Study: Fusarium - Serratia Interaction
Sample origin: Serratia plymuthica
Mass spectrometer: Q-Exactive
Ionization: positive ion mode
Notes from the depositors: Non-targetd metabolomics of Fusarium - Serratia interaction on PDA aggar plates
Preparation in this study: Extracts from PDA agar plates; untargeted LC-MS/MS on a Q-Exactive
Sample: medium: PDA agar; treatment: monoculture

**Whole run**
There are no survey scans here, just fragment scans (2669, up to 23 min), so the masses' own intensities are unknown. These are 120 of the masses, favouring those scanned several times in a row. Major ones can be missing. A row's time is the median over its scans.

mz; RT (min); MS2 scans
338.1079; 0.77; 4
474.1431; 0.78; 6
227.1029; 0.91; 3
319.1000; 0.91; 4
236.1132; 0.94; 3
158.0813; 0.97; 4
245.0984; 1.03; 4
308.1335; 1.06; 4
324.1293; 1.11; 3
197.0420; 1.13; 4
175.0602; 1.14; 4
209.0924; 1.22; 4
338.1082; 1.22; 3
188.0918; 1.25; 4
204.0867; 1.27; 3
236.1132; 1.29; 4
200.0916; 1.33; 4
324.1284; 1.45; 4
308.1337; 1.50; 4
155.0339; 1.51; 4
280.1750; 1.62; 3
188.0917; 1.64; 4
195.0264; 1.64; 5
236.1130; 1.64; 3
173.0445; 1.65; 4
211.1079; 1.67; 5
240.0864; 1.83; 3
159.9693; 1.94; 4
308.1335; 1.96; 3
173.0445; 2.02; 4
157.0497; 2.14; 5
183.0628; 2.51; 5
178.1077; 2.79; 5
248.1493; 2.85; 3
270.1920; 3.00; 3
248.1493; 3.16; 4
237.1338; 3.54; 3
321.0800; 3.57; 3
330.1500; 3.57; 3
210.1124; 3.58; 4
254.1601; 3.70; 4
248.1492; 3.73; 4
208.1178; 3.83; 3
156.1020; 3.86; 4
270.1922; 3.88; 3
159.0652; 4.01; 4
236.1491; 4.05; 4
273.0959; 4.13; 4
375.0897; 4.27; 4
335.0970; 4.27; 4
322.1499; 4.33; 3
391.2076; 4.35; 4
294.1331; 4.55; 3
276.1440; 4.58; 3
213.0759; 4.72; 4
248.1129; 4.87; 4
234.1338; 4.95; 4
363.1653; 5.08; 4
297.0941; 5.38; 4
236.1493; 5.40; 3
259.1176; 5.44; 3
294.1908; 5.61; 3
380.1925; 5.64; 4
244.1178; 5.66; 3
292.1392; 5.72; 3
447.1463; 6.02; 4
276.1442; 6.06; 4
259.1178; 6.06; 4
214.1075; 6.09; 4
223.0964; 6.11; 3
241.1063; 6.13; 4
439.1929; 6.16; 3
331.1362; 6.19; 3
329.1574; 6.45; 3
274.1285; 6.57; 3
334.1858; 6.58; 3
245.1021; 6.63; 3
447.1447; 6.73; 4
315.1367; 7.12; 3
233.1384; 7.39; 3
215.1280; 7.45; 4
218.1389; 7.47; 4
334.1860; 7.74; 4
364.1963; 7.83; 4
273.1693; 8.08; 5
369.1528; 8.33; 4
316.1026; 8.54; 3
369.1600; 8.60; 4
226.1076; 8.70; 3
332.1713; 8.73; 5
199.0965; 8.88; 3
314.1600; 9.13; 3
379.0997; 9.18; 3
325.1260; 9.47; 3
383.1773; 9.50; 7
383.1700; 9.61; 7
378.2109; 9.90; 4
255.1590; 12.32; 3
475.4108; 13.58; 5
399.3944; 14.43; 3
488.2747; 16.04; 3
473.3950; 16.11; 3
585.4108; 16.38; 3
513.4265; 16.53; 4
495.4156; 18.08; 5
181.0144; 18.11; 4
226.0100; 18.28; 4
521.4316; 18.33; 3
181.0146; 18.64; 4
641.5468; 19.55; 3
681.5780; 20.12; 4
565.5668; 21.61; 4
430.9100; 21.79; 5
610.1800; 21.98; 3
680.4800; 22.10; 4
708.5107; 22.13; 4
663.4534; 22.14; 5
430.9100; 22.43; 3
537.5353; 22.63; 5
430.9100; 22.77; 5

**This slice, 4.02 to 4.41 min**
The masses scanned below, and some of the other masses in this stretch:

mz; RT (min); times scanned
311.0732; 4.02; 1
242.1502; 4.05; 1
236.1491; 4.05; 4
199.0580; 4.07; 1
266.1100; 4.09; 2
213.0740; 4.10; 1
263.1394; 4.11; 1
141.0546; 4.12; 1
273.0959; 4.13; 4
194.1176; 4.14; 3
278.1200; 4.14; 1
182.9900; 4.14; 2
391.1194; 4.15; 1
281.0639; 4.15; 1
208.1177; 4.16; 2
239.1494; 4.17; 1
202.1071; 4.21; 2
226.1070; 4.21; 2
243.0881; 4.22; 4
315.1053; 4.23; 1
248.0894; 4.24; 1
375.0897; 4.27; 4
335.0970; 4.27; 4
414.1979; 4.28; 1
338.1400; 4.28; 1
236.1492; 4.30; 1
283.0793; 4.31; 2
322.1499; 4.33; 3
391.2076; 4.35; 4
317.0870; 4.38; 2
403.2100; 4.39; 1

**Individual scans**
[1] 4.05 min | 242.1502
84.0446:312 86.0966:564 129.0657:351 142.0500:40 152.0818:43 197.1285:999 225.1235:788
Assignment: [M+H]+ of C11H19N3O3; a weak lead is CC(C)CC1NC(=O)C(CCC(N)=O)NC1=O or something close to it. Confidence 0.64.
Peaks: 225.1235 = C11H17N2O3+; 197.1285 = C10H17N2O2+; 152.0818 = C7H10N3O+; 142.0500 = C6H8NO3+; 129.0657 = C5H9N2O2+; 86.0966 = C5H12N+; 84.0446 = C4H6NO+

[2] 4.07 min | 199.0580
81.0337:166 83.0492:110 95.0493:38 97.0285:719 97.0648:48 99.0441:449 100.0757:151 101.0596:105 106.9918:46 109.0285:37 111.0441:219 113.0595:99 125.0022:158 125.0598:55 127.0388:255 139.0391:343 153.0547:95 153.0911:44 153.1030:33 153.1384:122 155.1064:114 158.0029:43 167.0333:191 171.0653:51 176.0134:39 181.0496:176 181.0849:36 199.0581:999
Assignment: Likely formula C7H12O5 ([M+Na]+, ion C7H12NaO5+). Confidence 0.79.
Peaks: 199.0581 = C7H12NaO5+ precursor; 139.0391 = C7H7O3+; 127.0388 = C6H7O3+; 125.0598 = C7H9O2+; 113.0595 = C6H9O2+; 111.0441 = C6H7O2+; 109.0285 = C6H5O2+; 101.0596 = C5H9O2+; 99.0441 = C5H7O2+; 97.0648 = C6H9O+; 97.0285 = C5H5O2+; 95.0493 = C6H7O+; 83.0492 = C5H7O+; 81.0337 = C5H5O+

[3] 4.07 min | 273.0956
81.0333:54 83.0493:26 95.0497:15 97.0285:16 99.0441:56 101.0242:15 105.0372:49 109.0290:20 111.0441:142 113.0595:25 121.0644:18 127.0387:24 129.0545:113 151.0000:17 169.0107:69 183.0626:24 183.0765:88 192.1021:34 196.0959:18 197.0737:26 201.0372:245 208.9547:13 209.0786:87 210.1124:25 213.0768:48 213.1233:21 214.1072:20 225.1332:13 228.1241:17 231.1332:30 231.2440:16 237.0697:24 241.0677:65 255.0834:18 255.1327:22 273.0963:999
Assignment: Best ion formula, uncertain: C12H17O7+.

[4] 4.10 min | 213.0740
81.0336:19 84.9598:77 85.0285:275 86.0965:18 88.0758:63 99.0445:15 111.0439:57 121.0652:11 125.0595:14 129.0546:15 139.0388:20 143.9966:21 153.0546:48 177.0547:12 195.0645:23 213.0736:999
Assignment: Likely formula C8H14O5 ([M+Na]+, ion C8H14NaO5+). Another ion of the same compound would help confirm this. Confidence 0.84.
Peaks: 213.0736 = C8H14NaO5+ precursor; 153.0546 = C8H9O3+; 139.0388 = C7H7O3+; 129.0546 = C6H9O3+; 125.0595 = C7H9O2+; 121.0652 = C8H9O+; 111.0439 = C6H7O2+; 99.0445 = C5H7O2+; 85.0285 = C4H5O2+; 81.0336 = C5H5O+

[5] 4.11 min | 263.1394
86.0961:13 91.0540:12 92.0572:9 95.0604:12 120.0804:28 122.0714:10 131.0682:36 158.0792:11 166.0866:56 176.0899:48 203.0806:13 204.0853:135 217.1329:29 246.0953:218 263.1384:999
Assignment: Composition C14H19N2O3+; not identified further. This scan alone may not settle the call.

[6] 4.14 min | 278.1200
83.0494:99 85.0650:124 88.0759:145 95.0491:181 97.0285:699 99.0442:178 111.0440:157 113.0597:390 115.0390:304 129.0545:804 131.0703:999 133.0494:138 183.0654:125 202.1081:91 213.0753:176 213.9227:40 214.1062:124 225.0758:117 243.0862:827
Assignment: Low-mass fragments fit 111.0440 C6H7O2+, 99.0442 C5H7O2+, 97.0285 C5H5O2+, 95.0491 C6H7O+, 88.0759 C4H10NO+, 85.0650 C5H9O+, 83.0494 C5H7O+.

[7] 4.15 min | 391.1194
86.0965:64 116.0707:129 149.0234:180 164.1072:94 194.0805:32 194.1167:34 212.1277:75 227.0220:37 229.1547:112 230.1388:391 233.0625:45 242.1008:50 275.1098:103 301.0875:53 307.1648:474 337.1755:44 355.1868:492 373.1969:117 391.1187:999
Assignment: Low-mass fragments fit 164.1072 C10H14NO+, 116.0707 C5H10NO2+, 86.0965 C5H12N+.

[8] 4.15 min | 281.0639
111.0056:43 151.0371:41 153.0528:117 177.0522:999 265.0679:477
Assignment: Best ion formula, uncertain: C11H14NaO7+. Another ion of the same compound would help confirm this. Confidence 0.67.
Peaks: 177.0522 = C8H10NaO3+; 153.0528 = C6H10NaO3+; 151.0371 = C6H8NaO3+; 111.0056 = C3H4NaO3+

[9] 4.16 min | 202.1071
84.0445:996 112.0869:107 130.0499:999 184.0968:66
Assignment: Likely formula C9H15NO4 ([M+H]+, ion C9H16NO4+). Confidence 0.86.
Peaks: 184.0968 = C9H14NO3+; 130.0499 = C5H8NO3+; 84.0445 = C4H6NO+

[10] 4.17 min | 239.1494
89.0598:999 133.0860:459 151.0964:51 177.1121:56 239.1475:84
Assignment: Likely pentaethylene glycol, OCCOCCOCCOCCOCCO (C10H22O6, [M+H]+). Confidence 0.90.
Ranked candidates for C10H22O6 [M+H]+: pentaethylene glycol, OCCOCCOCCOCCOCCO (0.90); something else (0.10)
Peaks: 239.1475 = C10H23O6+ precursor; 177.1121 = C8H17O4+ (piece *CCOCCOCCOCCO); 151.0964 = C6H15O4+ (piece *OCCOCCOCCO); 133.0860 = C6H13O3+ (piece *CCOCCOCCO); 89.0598 = C4H9O2+ (piece *CCOCCO)

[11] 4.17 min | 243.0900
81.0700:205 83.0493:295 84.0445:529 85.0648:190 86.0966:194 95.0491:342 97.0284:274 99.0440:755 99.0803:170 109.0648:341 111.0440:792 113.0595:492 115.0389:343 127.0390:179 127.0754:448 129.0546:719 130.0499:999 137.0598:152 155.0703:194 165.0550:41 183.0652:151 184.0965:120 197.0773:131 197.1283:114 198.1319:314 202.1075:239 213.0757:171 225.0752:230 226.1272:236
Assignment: Low-mass fragments fit 127.0754 C7H11O2+, 111.0440 C6H7O2+, 95.0491 C6H7O+, 86.0966 C5H12N+, 85.0648 C5H9O+, 84.0445 C4H6NO+, 83.0493 C5H7O+, 81.0700 C6H9+. Often a marker: 86.0966 (leucine or isoleucine immonium), 84.0445 (glutamate or glutamine fragment); isomers are possible.

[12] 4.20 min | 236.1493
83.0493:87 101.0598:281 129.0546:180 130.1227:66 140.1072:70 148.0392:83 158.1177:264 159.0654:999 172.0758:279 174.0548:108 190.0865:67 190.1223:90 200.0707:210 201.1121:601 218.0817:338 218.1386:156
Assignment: Best ion formula, uncertain: C10H22NO5+. Confidence 0.79.
Peaks: 218.1386 = C10H20NO4+; 201.1121 = C10H17O4+; 159.0654 = C7H11O4+; 158.1177 = C8H16NO2+; 129.0546 = C6H9O3+; 101.0598 = C5H9O2+; 83.0493 = C5H7O+

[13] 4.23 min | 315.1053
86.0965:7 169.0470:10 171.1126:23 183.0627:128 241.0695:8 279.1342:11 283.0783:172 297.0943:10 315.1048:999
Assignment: Best ion formula, uncertain: C12H20NaO8+. Confidence 0.62.
Peaks: 315.1048 = C12H20NaO8+ precursor; 297.0943 = C12H18NaO7+; 283.0783 = C11H16NaO7+; 183.0627 = C7H12NaO4+; 169.0470 = C6H10NaO4+

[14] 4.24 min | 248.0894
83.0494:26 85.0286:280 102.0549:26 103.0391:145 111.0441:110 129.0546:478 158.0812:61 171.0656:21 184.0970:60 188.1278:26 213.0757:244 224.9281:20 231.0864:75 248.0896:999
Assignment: Best ion formula, uncertain: C11H15NNaO4+. Confidence 0.87.
Peaks: 248.0896 = C11H15NNaO4+ precursor; 231.0864 = C11H14NNaO3+•; 184.0970 = C9H14NO3+; 171.0656 = C8H11O4+; 158.0812 = C7H12NO3+; 129.0546 = C6H9O3+; 111.0441 = C6H7O2+; 103.0391 = C4H7O3+; 102.0549 = C4H8NO2+; 85.0286 = C4H5O2+; 83.0494 = C5H7O+

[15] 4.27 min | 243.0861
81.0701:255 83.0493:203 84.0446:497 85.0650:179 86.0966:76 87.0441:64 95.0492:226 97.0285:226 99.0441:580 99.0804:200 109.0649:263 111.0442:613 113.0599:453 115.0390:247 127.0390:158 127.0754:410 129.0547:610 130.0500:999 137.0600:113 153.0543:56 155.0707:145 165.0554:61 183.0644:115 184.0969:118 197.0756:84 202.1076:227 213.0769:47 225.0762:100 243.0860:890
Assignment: Composition C11H15O6+; not identified further. Confidence 0.99.
Peaks: 243.0860 = C11H15O6+ precursor; 225.0762 = C11H13O5+; 213.0769 = C10H13O5+; 183.0644 = C9H11O4+; 165.0554 = C9H9O3+; 155.0707 = C8H11O3+; 153.0543 = C8H9O3+; 137.0600 = C8H9O2+; 129.0547 = C6H9O3+; 127.0754 = C7H11O2+; 127.0390 = C6H7O3+; 115.0390 = C5H7O3+; 113.0599 = C6H9O2+; 111.0442 = C6H7O2+; 109.0649 = C7H9O+; 99.0804 = C6H11O+; 99.0441 = C5H7O2+; 97.0285 = C5H5O2+; 95.0492 = C6H7O+; 87.0441 = C4H7O2+; 85.0650 = C5H9O+; 83.0493 = C5H7O+; 81.0701 = C6H9+

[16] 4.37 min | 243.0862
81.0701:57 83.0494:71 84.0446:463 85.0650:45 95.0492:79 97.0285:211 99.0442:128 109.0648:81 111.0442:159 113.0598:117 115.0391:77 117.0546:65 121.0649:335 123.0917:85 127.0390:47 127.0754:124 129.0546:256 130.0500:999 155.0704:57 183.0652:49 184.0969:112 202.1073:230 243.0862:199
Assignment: Composition C11H15O6+; not identified further. This scan alone may not settle the call. Much of the strong signal is not assigned to this ion.

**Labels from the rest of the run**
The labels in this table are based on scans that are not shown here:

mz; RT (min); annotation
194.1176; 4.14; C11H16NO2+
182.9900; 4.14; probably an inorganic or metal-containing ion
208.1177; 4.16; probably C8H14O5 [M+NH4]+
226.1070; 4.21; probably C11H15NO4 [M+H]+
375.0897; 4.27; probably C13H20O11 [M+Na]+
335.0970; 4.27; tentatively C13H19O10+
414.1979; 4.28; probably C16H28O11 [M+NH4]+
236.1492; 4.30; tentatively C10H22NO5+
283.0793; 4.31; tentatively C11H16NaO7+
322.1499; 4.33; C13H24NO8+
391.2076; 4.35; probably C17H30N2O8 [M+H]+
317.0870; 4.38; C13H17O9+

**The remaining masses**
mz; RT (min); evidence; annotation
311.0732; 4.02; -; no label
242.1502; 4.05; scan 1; tentatively CC(C)CC1NC(=O)C(CCC(N)=O)NC1=O or an isomer, C11H19N3O3 [M+H]+
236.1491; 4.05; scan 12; tentatively C10H22NO5+
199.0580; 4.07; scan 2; probably C7H12O5 [M+Na]+
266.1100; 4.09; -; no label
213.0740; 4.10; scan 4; probably C8H14O5 [M+Na]+
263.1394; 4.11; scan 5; probably C14H19N2O3+
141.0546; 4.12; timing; probably [M+H-2H2O]+ of the molecule that gives 199.0580 (C7H12O5)
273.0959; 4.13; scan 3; tentatively C12H17O7+
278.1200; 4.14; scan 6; no label
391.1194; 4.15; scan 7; no label
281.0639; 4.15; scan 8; tentatively C11H14NaO7+
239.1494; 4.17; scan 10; likely pentaethylene glycol, C10H22O6 [M+H]+, usually a lab contaminant
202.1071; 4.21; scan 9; probably C9H15NO4 [M+H]+
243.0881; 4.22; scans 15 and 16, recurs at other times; C11H15O6+ (perhaps background, or a peak's tail)
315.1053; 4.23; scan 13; tentatively C12H20NaO8+
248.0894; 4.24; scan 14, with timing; probably [M+Na]+ of the molecule that gives 226.1070 (C11H15NO4)
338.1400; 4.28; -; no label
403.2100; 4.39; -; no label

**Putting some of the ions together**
- At 4.07 min, 2 masses probably come from one molecule, C7H12O5: 199.0580 [M+Na]+ and 141.0546 [M+H-2H2O]+.
- At 4.21 min, 2 masses probably come from one molecule, C11H15NO4: 226.1070 [M+H]+ and 248.0894 [M+Na]+.